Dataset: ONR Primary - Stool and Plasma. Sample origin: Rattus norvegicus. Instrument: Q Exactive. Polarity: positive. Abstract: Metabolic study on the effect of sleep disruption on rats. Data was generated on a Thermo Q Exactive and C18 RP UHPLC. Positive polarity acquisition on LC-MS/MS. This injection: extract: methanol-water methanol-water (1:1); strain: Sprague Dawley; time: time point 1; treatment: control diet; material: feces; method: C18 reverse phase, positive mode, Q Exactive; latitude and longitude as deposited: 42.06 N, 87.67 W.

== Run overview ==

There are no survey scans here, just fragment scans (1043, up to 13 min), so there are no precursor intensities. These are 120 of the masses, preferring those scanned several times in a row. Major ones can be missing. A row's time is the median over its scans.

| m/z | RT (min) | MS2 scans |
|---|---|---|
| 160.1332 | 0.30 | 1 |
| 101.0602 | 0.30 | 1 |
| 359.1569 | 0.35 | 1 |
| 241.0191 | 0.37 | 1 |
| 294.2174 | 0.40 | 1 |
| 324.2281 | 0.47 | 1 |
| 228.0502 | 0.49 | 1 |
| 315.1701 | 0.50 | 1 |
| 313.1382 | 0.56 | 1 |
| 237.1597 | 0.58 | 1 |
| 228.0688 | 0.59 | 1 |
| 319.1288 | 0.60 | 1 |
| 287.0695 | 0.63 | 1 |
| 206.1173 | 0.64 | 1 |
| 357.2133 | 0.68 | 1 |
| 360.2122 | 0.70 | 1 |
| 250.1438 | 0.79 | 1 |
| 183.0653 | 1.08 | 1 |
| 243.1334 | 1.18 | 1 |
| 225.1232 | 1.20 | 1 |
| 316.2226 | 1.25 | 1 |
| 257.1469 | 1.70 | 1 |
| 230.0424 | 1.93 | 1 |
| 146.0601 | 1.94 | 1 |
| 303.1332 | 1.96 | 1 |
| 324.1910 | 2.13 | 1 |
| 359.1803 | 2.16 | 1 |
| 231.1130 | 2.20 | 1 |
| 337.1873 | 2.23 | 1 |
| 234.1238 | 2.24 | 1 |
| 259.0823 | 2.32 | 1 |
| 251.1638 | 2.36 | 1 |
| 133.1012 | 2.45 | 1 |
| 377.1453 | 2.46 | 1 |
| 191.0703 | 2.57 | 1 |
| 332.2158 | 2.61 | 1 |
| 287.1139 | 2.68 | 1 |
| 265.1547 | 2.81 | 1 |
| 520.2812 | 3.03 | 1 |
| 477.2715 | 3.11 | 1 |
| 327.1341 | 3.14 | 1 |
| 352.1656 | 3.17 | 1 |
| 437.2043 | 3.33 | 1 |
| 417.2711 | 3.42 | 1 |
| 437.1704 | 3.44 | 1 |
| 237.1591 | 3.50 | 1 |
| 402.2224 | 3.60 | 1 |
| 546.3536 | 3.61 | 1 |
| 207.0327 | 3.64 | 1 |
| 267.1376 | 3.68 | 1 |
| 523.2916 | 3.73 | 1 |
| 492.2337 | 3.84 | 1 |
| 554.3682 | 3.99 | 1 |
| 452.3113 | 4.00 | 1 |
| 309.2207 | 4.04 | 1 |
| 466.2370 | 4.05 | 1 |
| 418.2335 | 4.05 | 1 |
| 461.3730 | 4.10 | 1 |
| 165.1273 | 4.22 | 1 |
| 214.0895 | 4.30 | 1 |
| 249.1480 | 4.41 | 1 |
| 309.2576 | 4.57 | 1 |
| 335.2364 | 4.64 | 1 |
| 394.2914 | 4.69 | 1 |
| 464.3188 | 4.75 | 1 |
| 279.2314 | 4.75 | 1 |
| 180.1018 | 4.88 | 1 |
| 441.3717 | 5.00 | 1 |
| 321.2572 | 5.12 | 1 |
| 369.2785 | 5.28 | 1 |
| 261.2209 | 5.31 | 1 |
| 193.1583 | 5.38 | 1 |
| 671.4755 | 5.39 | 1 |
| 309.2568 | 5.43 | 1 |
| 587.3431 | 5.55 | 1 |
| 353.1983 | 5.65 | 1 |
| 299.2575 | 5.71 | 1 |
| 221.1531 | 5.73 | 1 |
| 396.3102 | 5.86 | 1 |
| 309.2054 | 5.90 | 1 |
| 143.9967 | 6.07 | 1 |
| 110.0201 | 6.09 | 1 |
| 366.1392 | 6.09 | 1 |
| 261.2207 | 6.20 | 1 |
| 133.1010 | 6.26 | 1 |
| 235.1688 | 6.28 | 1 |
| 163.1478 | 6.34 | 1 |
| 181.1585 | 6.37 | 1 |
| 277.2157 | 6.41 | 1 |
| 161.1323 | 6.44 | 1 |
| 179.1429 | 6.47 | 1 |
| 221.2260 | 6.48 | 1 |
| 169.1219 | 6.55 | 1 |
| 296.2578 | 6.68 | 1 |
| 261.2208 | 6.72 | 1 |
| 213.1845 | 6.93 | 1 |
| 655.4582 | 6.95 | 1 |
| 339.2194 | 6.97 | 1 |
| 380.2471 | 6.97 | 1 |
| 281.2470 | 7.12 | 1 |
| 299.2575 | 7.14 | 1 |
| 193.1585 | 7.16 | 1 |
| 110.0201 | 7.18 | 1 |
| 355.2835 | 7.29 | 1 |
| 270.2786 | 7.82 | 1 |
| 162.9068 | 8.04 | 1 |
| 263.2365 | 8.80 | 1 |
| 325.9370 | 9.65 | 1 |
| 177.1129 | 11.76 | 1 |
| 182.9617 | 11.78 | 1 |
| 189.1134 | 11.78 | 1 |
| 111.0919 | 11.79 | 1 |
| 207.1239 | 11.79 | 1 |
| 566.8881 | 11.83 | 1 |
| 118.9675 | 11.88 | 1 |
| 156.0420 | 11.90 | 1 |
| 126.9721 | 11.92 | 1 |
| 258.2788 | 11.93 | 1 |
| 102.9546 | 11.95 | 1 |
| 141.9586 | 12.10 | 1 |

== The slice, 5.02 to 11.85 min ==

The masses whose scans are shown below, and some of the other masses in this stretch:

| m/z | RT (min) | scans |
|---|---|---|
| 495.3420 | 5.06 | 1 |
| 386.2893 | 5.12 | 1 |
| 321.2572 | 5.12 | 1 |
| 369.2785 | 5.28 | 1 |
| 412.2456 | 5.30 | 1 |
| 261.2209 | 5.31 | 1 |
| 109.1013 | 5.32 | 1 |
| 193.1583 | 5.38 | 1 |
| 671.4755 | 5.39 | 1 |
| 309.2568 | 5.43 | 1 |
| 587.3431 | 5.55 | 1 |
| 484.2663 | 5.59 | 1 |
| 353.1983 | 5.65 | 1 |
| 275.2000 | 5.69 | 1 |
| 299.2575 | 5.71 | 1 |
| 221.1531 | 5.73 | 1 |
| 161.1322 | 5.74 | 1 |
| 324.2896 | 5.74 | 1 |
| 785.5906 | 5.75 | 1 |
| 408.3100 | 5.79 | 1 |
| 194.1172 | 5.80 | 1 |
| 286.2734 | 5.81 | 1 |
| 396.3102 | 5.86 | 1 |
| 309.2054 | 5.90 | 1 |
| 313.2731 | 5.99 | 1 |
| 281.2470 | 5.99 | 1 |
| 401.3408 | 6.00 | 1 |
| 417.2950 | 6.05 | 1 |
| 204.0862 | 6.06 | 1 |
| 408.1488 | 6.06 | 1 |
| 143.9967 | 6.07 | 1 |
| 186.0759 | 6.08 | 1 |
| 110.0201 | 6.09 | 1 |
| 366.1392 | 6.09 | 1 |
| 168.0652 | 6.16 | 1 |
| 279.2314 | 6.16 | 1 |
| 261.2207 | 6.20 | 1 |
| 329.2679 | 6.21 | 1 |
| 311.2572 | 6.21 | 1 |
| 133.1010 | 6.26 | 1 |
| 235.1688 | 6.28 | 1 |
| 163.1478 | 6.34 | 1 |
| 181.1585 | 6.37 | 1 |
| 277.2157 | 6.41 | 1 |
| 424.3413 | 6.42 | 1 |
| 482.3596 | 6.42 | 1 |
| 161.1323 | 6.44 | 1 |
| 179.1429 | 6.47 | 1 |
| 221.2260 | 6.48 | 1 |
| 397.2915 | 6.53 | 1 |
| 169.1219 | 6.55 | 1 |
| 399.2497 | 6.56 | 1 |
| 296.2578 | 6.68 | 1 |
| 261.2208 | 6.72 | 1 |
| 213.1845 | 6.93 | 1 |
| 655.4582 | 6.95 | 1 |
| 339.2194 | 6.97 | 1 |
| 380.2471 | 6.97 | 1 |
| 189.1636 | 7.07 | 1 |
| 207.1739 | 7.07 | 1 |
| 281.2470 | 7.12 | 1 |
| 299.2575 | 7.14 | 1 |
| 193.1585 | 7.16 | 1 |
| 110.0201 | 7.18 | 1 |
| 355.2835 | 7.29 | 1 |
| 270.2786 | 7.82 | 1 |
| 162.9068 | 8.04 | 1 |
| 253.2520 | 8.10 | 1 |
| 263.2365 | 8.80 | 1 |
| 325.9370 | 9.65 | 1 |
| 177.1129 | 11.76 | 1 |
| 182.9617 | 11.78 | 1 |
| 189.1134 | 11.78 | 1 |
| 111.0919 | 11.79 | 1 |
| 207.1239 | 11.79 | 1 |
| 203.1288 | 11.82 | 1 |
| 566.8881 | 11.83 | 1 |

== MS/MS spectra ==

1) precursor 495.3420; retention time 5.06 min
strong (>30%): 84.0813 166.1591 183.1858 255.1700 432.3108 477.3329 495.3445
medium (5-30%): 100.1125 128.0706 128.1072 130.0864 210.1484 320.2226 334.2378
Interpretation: The ion is C27H47N2O6+. Likely class: Carboxylic acids and derivatives.
Assigned peaks:
- 84.0813 C5H10N+
- 100.1125 C6H14N+
- 128.0706 C6H10NO2+
- 128.1072 C7H14NO+
- 130.0864 C6H12NO2+
- 166.1591 C11H20N+
- 183.1858 C11H23N2+
- 210.1484 C12H20NO2+
- 255.1700 C13H23N2O3+
- 320.2226 C19H30NO3+ loss of C8H17NO3
- 334.2378 C20H32NO3+ loss of C7H15NO3
- 432.3108 C26H42NO4+ loss of CH5NO2
- 477.3329 C27H45N2O5+ loss of H2O
- 495.3445 C27H47N2O6+ precursor

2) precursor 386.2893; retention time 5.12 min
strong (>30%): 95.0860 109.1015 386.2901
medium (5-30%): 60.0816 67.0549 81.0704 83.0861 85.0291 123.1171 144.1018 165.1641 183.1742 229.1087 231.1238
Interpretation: The ion is C21H40NO5+.
Assigned peaks:
- 60.0816 C3H10N+
- 67.0549 C5H7+
- 81.0704 C6H9+
- 83.0861 C6H11+
- 85.0291 C4H5O2+
- 95.0860 C7H11+
- 109.1015 C8H13+
- 123.1171 C9H15+
- 144.1018 C7H14NO2+
- 165.1641 C12H21+
- 183.1742 C12H23O+
- 231.1238 C11H19O5+ loss of C10H21N
- 386.2901 C21H40NO5+ precursor

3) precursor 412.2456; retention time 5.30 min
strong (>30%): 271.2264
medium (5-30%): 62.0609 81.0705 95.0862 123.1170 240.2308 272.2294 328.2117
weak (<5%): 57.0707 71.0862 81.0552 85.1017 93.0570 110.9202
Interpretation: Fragments are those of a lysophosphatidylethanolamine. Mass fits LPE 13:0, C18H38NO7P, as [M+H]+.
Assigned peaks:
- 57.0707 C4H9+
- 62.0609 C2H8NO+
- 71.0862 C5H11+
- 81.0705 C6H9+
- 85.1017 C6H13+
- 95.0862 C7H11+
- 123.1170 C9H15+
- 271.2264 C16H31O3+ loss of C2H8NO4P

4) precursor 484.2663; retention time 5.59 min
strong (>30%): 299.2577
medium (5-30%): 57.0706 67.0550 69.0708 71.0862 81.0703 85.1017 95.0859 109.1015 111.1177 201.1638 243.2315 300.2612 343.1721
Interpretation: The ion is C21H43NO9P+. Likely class: Glycerophospholipids.
Assigned peaks:
- 57.0706 C4H9+
- 67.0550 C5H7+
- 69.0708 C5H9+
- 71.0862 C5H11+
- 81.0703 C6H9+
- 85.1017 C6H13+
- 95.0859 C7H11+
- 109.1015 C8H13+
- 111.1177 C8H15+
- 201.1638 C15H21+
- 243.2315 C15H31O2+
- 299.2577 C18H35O3+ loss of C3H8NO6P

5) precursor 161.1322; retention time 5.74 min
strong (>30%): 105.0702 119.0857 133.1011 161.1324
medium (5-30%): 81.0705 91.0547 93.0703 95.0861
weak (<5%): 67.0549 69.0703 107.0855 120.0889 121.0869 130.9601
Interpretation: The ion is C12H17+.
Assigned peaks:
- 67.0549 C5H7+ loss of C7H10
- 69.0703 C5H9+ loss of C7H8
- 81.0705 C6H9+ loss of C6H8
- 91.0547 C7H7+ loss of C5H10
- 93.0703 C7H9+ loss of C5H8
- 95.0861 C7H11+ loss of C5H6
- 105.0702 C8H9+ loss of C4H8
- 107.0855 C8H11+ loss of C4H6
- 119.0857 C9H11+ loss of C3H6
- 133.1011 C10H13+ loss of C2H4
- 161.1324 C12H17+ precursor

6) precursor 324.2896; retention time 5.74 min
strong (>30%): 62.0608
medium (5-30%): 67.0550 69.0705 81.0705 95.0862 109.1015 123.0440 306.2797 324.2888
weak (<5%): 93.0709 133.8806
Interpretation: N-acylethanolamine; NAE 18:2; C20H37NO2; [M+H]+.
Assigned peaks:
- 62.0608 C2H8NO+
- 67.0550 C5H7+
- 69.0705 C5H9+
- 81.0705 C6H9+
- 93.0709 C7H9+
- 95.0862 C7H11+
- 109.1015 C8H13+
- 123.0440 C7H7O2+
- 306.2797 C20H36NO+ loss of H2O
- 324.2888 C20H38NO2+ precursor

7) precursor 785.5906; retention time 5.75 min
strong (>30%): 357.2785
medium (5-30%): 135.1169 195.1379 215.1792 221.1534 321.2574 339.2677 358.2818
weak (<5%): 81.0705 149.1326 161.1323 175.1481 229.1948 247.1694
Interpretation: The ion is C48H81O8+.
Assigned peaks:
- 81.0705 C6H9+
- 135.1169 C10H15+
- 149.1326 C11H17+
- 161.1323 C12H17+
- 175.1481 C13H19+
- 195.1379 C12H19O2+
- 215.1792 C16H23+
- 221.1534 C14H21O2+
- 229.1948 C17H25+
- 247.1694 C16H23O2+
- 321.2574 C24H33+
- 339.2677 C24H35O+
- 357.2785 C24H37O2+

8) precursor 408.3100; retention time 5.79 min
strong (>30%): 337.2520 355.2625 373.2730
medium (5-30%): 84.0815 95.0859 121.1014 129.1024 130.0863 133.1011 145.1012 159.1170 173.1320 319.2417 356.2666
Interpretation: The ion is C24H42NO4+.
Assigned peaks:
- 95.0859 C7H11+
- 121.1014 C9H13+
- 133.1011 C10H13+
- 145.1012 C11H13+
- 159.1170 C12H15+
- 173.1320 C13H17+
- 319.2417 C24H31+
- 337.2520 C24H33O+
- 355.2625 C24H35O2+ loss of 2 H2O + NH3
- 373.2730 C24H37O3+ loss of H2O + NH3

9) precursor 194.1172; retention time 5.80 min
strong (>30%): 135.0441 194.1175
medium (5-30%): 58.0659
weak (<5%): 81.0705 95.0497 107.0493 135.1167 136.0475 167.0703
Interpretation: The ion is C11H16NO2+.
Assigned peaks:
- 58.0659 C3H8N+ loss of C8H8O2
- 81.0705 C6H9+ loss of C5H7NO2
- 95.0497 C6H7O+ loss of C5H9NO
- 107.0493 C7H7O+ loss of C4H9NO
- 135.0441 C8H7O2+ loss of C3H9N
- 135.1167 C10H15+ loss of CHNO2
- 194.1175 C11H16NO2+ precursor

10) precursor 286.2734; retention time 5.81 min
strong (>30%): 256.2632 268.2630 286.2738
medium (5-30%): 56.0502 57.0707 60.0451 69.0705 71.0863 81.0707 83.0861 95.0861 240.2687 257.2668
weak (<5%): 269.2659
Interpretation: The ion is C17H36NO2+.
Assigned peaks:
- 56.0502 C3H6N+
- 57.0707 C4H9+
- 60.0451 C2H6NO+
- 69.0705 C5H9+
- 71.0863 C5H11+
- 81.0707 C6H9+
- 83.0861 C6H11+
- 95.0861 C7H11+
- 240.2687 C16H34N+ loss of CH2O2
- 256.2632 C16H34NO+ loss of CH2O
- 268.2630 C17H34NO+ loss of H2O
- 286.2738 C17H36NO2+ precursor

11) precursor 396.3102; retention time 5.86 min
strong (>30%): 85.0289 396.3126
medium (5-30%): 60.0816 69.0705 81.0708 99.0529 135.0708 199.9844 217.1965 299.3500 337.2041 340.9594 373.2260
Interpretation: The ion is C23H42NO4+. Likely class: Fatty Acyls. A better scan would help confirm this.
Assigned peaks:
- 60.0816 C3H10N+
- 69.0705 C5H9+
- 81.0708 C6H9+
- 85.0289 C4H5O2+
- 396.3126 C23H42NO4+ precursor

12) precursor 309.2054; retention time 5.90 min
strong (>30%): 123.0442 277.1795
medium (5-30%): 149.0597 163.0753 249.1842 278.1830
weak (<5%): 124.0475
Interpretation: C18H29O4+; most likely C18H28O4 as [M+H]+. No structure assigned.
Structure candidates for C18H28O4 [M+H]+, most likely first:
- COC(=O)CCCCCCCCCCc1cc(O)cc(O)c1 (in silico): 0.16
- something else: 0.84
Assigned peaks:
- 123.0442 C7H7O2+ loss of C11H22O2
- 149.0597 C9H9O2+ loss of C9H20O2
- 163.0753 C10H11O2+ loss of C8H18O2
- 277.1795 C17H25O3+ loss of CH4O

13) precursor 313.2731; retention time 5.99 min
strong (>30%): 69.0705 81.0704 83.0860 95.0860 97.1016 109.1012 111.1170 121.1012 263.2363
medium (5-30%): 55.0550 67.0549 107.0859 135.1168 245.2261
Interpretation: The ion is C19H37O3+.
Assigned peaks:
- 55.0550 C4H7+
- 67.0549 C5H7+
- 69.0705 C5H9+
- 81.0704 C6H9+
- 83.0860 C6H11+
- 95.0860 C7H11+
- 97.1016 C7H13+
- 107.0859 C8H11+
- 109.1012 C8H13+
- 111.1170 C8H15+
- 121.1012 C9H13+
- 135.1168 C10H15+
- 245.2261 C18H29+

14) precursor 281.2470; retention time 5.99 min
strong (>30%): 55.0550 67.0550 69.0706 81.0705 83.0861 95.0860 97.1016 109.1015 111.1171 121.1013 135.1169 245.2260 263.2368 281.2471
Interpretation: The ion is C18H33O2+. Likely class: Fatty Acyls.
Assigned peaks:
- 55.0550 C4H7+
- 67.0550 C5H7+
- 69.0706 C5H9+
- 81.0705 C6H9+
- 83.0861 C6H11+ loss of C12H22O2
- 95.0860 C7H11+ loss of C11H22O2
- 97.1016 C7H13+ loss of C11H20O2
- 109.1015 C8H13+ loss of C10H20O2
- 111.1171 C8H15+ loss of C10H18O2
- 121.1013 C9H13+ loss of C9H20O2
- 135.1169 C10H15+ loss of C8H18O2
- 245.2260 C18H29+ loss of 2 H2O
- 263.2368 C18H31O+ loss of H2O
- 281.2471 C18H33O2+ precursor

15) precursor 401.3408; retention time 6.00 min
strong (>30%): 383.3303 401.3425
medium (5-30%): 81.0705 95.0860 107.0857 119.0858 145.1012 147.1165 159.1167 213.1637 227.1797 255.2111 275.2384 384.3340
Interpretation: The ion is C27H45O2+.
Assigned peaks:
- 81.0705 C6H9+
- 95.0860 C7H11+
- 107.0857 C8H11+
- 119.0858 C9H11+
- 145.1012 C11H13+
- 147.1165 C11H15+
- 159.1167 C12H15+
- 213.1637 C16H21+ loss of C11H24O2
- 227.1797 C17H23+ loss of C10H22O2
- 255.2111 C19H27+ loss of C8H18O2
- 383.3303 C27H43O+ loss of H2O
- 401.3425 C27H45O2+ precursor

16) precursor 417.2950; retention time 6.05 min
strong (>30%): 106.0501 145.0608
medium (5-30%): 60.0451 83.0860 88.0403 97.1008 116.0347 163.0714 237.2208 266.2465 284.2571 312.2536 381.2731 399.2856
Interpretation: C21H41N2O6+; most likely C21H40N2O6 as [M+H]+. No structure assigned.
Structure candidates for C21H40N2O6 [M+H]+, most likely first:
- CCCCCCCCCCCCCC(O)CC(=O)NCC(=O)NC(CO)C(=O)O (in silico): 0.15
- CC(C)CCCCCCCCCCC(O)CC(=O)NCC(=O)NC(CO)C(=O)O (in silico): 0.06
- something else: 0.79
Assigned peaks:
- 60.0451 C2H6NO+
- 83.0860 C6H11+
- 88.0403 C3H6NO2+
- 97.1008 C7H13+
- 106.0501 C3H8NO3+
- 116.0347 C4H6NO3+
- 145.0608 C5H9N2O3+
- 163.0714 C5H11N2O4+
- 237.2208 C16H29O+ loss of C5H12N2O5
- 312.2536 C18H34NO3+ loss of C3H7NO3
- 399.2856 C21H39N2O5+ loss of H2O

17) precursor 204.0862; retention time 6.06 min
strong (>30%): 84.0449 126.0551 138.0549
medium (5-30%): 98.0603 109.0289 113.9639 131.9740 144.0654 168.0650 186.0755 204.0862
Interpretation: The ion is C8H14NO5+.
Assigned peaks:
- 84.0449 C4H6NO+ loss of C4H8O4
- 98.0603 C5H8NO+ loss of C3H6O4
- 109.0289 C6H5O2+
- 126.0551 C6H8NO2+ loss of C2H6O3
- 138.0549 C7H8NO2+
- 144.0654 C6H10NO3+ loss of C2H4O2
- 168.0650 C8H10NO3+ loss of 2 H2O
- 186.0755 C8H12NO4+ loss of H2O
- 204.0862 C8H14NO5+ precursor

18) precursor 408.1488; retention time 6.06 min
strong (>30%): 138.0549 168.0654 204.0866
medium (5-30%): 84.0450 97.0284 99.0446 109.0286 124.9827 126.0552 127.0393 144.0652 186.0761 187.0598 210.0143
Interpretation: The ion is C16H26NO11+.
Structure candidates for C16H27NO12 [M+H-H2O]+, most likely first:
- COC1OC(CO)C(O)C(OC2OC(C(=O)O)C(OC)C(O)C2O)C1NC(C)=O: 0.10
- something else: 0.90
Assigned peaks:
- 84.0450 C4H6NO+
- 97.0284 C5H5O2+
- 99.0446 C5H7O2+
- 109.0286 C6H5O2+
- 126.0552 C6H8NO2+
- 127.0393 C6H7O3+
- 138.0549 C7H8NO2+
- 144.0652 C6H10NO3+
- 168.0654 C8H10NO3+
- 186.0761 C8H12NO4+
- 187.0598 C8H11O5+
- 204.0866 C8H14NO5+

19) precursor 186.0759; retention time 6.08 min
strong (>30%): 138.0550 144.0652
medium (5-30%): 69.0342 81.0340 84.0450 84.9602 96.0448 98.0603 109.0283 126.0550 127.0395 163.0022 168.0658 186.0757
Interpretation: The ion is C8H12NO4+. Likely class: Organooxygen compounds.
Assigned peaks:
- 69.0342 C4H5O+ loss of C4H7NO3
- 81.0340 C5H5O+ loss of C3H7NO3
- 84.0450 C4H6NO+ loss of C4H6O3
- 96.0448 C5H6NO+ loss of C3H6O3
- 98.0603 C5H8NO+ loss of C3H4O3
- 109.0283 C6H5O2+ loss of C2H7NO2
- 126.0550 C6H8NO2+ loss of C2H4O2
- 127.0395 C6H7O3+ loss of C2H5NO
- 138.0550 C7H8NO2+ loss of CH4O2
- 144.0652 C6H10NO3+ loss of C2H2O
- 168.0658 C8H10NO3+ loss of H2O
- 186.0757 C8H12NO4+ precursor

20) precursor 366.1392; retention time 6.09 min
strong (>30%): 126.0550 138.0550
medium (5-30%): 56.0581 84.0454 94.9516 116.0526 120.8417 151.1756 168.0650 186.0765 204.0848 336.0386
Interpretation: Mass differences fit C6H12O6 to 186.0765. Fragments with one fitting formula: 138.0550 C7H8NO2+, 126.0550 C6H8NO2+.

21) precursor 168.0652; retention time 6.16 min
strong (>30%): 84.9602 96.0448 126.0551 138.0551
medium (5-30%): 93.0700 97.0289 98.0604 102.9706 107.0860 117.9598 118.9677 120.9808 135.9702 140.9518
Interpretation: C8H10NO3+; most likely C8H9NO3 as [M+H]+. No structure assigned.
Assigned peaks:
- 93.0700 C7H9+ loss of CHNO3
- 96.0448 C5H6NO+ loss of C3H4O2
- 97.0289 C5H5O2+ loss of C3H5NO
- 98.0604 C5H8NO+ loss of C3H2O2
- 126.0551 C6H8NO2+ loss of C2H2O
- 138.0551 C7H8NO2+ loss of CH2O

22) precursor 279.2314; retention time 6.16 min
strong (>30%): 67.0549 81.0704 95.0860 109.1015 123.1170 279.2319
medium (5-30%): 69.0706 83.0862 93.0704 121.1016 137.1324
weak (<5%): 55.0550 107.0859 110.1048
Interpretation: The ion is C18H31O2+.
Assigned peaks:
- 55.0550 C4H7+
- 67.0549 C5H7+
- 69.0706 C5H9+
- 81.0704 C6H9+ loss of C12H22O2
- 83.0862 C6H11+ loss of C12H20O2
- 93.0704 C7H9+ loss of C11H22O2
- 95.0860 C7H11+ loss of C11H20O2
- 107.0859 C8H11+ loss of C10H20O2
- 109.1015 C8H13+ loss of C10H18O2
- 121.1016 C9H13+ loss of C9H18O2
- 123.1170 C9H15+ loss of C9H16O2
- 137.1324 C10H17+ loss of C8H14O2
- 279.2319 C18H31O2+ precursor

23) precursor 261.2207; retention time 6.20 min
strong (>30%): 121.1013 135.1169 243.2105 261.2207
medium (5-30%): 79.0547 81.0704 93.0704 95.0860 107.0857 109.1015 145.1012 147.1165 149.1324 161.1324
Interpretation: The ion is C18H29O+.
Assigned peaks:
- 79.0547 C6H7+ loss of C12H22O
- 81.0704 C6H9+ loss of C12H20O
- 93.0704 C7H9+ loss of C11H20O
- 95.0860 C7H11+ loss of C11H18O
- 107.0857 C8H11+ loss of C10H18O
- 109.1015 C8H13+ loss of C10H16O
- 121.1013 C9H13+ loss of C9H16O
- 135.1169 C10H15+ loss of C8H14O
- 145.1012 C11H13+ loss of C7H16O
- 147.1165 C11H15+ loss of C7H14O
- 149.1324 C11H17+ loss of C7H12O
- 161.1324 C12H17+ loss of C6H12O
- 243.2105 C18H27+ loss of H2O
- 261.2207 C18H29O+ precursor

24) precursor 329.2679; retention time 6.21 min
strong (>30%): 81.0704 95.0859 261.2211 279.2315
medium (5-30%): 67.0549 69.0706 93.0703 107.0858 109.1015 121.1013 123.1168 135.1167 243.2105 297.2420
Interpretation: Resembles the [M+H-H2O]+ spectrum of FA 18:1;O methyl ester (m/z 295.2632); the precursor differs by +H2O2. Ion formula C19H37O4+. The link is tentative.
Assigned peaks:
- 67.0549 C5H7+
- 69.0706 C5H9+
- 81.0704 C6H9+
- 93.0703 C7H9+
- 95.0859 C7H11+
- 107.0858 C8H11+
- 109.1015 C8H13+
- 121.1013 C9H13+
- 123.1168 C9H15+
- 135.1167 C10H15+
- 279.2315 C18H31O2+
- 297.2420 C18H33O3+ loss of CH4O

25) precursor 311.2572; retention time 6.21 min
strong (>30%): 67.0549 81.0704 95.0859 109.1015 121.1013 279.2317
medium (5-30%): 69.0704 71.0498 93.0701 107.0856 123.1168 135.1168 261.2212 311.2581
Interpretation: The ion is C19H35O3+.
Assigned peaks:
- 67.0549 C5H7+
- 69.0704 C5H9+
- 71.0498 C4H7O+
- 81.0704 C6H9+
- 93.0701 C7H9+
- 95.0859 C7H11+
- 107.0856 C8H11+
- 109.1015 C8H13+
- 121.1013 C9H13+ loss of C10H22O3
- 123.1168 C9H15+ loss of C10H20O3
- 135.1168 C10H15+ loss of C9H20O3
- 261.2212 C18H29O+
- 279.2317 C18H31O2+ loss of CH4O
- 311.2581 C19H35O3+ precursor

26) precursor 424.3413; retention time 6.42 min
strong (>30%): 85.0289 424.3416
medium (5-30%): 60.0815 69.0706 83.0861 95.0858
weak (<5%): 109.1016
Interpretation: The ion is C25H46NO4+.
Assigned peaks:
- 60.0815 C3H10N+
- 69.0706 C5H9+
- 83.0861 C6H11+
- 85.0289 C4H5O2+
- 95.0858 C7H11+
- 109.1016 C8H13+
- 424.3416 C25H46NO4+ precursor

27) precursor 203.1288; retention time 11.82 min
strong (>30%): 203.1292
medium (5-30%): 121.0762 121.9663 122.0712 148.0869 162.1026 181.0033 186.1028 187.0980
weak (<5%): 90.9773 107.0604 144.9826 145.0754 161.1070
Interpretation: The ion is C11H15N4+.
Assigned peaks:
- 107.0604 C6H7N2+ loss of C5H8N2
- 121.0762 C7H9N2+ loss of C4H6N2
- 122.0712 C6H8N3+ loss of C5H7N
- 145.0754 C9H9N2+ loss of C2H6N2
- 148.0869 C8H10N3+ loss of C3H5N
- 161.1070 C10H13N2+ loss of CH2N2
- 162.1026 C9H12N3+ loss of C2H3N
- 186.1028 C11H12N3+ loss of NH3
- 187.0980 C10H11N4+ loss of CH4
- 203.1292 C11H15N4+ precursor

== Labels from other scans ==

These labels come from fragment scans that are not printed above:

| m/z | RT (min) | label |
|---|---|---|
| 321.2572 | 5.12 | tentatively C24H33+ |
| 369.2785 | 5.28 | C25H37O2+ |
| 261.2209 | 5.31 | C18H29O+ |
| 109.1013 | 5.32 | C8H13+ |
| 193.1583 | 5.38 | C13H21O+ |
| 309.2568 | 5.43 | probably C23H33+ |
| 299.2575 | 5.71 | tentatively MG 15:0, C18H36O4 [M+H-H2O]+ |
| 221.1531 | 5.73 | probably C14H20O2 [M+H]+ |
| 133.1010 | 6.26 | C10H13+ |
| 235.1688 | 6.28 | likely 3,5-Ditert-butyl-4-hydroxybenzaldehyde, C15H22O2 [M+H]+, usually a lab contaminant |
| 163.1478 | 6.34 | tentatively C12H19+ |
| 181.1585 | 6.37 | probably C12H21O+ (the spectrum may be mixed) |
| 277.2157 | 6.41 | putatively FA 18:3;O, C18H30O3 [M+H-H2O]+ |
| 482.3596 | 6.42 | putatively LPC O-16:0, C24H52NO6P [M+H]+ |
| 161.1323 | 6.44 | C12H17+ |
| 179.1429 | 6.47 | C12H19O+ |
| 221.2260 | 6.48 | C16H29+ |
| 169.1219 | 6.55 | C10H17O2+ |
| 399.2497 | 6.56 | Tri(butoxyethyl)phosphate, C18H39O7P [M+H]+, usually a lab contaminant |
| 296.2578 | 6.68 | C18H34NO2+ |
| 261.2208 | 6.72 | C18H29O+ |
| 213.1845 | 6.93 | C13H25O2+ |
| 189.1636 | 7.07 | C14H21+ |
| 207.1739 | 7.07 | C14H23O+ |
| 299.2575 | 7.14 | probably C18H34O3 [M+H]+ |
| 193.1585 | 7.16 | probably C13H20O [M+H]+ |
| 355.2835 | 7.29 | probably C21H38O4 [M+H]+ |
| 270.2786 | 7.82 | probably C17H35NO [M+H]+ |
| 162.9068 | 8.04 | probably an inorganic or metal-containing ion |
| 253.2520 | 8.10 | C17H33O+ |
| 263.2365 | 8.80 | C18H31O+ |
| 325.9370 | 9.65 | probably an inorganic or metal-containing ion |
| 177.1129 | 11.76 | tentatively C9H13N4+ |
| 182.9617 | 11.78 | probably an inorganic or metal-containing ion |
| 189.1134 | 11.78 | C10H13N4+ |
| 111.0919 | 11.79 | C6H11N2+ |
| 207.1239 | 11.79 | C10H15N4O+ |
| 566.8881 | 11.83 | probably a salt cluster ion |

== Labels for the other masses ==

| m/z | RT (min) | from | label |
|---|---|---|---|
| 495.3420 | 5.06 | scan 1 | C27H47N2O6+ |
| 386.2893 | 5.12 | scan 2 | C21H40NO5+ |
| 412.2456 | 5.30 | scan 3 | LPE 13:0, C18H38NO7P [M+H]+ |
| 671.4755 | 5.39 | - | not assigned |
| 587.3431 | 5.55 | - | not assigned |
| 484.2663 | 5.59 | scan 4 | C21H43NO9P+ |
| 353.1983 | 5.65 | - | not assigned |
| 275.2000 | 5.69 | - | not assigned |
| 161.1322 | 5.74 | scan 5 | C12H17+ |
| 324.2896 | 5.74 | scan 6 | NAE 18:2, C20H37NO2 [M+H]+ |
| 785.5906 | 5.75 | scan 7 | C48H81O8+ |
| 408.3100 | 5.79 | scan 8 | C24H42NO4+ |
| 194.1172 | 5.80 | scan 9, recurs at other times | C11H16NO2+ (perhaps background, or a peak's tail) |
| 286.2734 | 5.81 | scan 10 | C17H36NO2+ |
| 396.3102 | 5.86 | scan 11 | probably C23H42NO4+ |
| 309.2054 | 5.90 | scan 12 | probably C18H28O4 [M+H]+ |
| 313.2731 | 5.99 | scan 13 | C19H37O3+ |
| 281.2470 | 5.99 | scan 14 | C18H33O2+ |
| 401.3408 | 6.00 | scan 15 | C27H45O2+ |
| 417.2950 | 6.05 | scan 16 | probably C21H40N2O6 [M+H]+ |
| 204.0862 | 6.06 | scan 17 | C8H14NO5+ |
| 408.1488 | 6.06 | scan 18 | C16H26NO11+ |
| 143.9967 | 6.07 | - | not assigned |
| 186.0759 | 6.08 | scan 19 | C8H12NO4+ |
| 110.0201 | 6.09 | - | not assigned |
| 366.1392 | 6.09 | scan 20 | not assigned |
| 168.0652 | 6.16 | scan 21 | probably C8H9NO3 [M+H]+ |
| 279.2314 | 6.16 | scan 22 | C18H31O2+ |
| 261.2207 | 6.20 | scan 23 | C18H29O+ |
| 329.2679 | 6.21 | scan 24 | C19H37O4+ |
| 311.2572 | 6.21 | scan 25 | C19H35O3+ |
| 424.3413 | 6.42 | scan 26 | C25H46NO4+ |
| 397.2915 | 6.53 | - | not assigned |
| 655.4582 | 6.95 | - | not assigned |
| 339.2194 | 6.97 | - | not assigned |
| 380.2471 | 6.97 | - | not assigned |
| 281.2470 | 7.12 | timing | probably [M+H-H2O]+ of the molecule that gives 299.2575 (C18H34O3) |
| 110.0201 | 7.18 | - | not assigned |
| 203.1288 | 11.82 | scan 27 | C11H15N4+ |

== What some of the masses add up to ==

- At 7.14 min, 2 masses probably come from one molecule, C18H34O3: 299.2575 [M+H]+ and 281.2470 [M+H-H2O]+.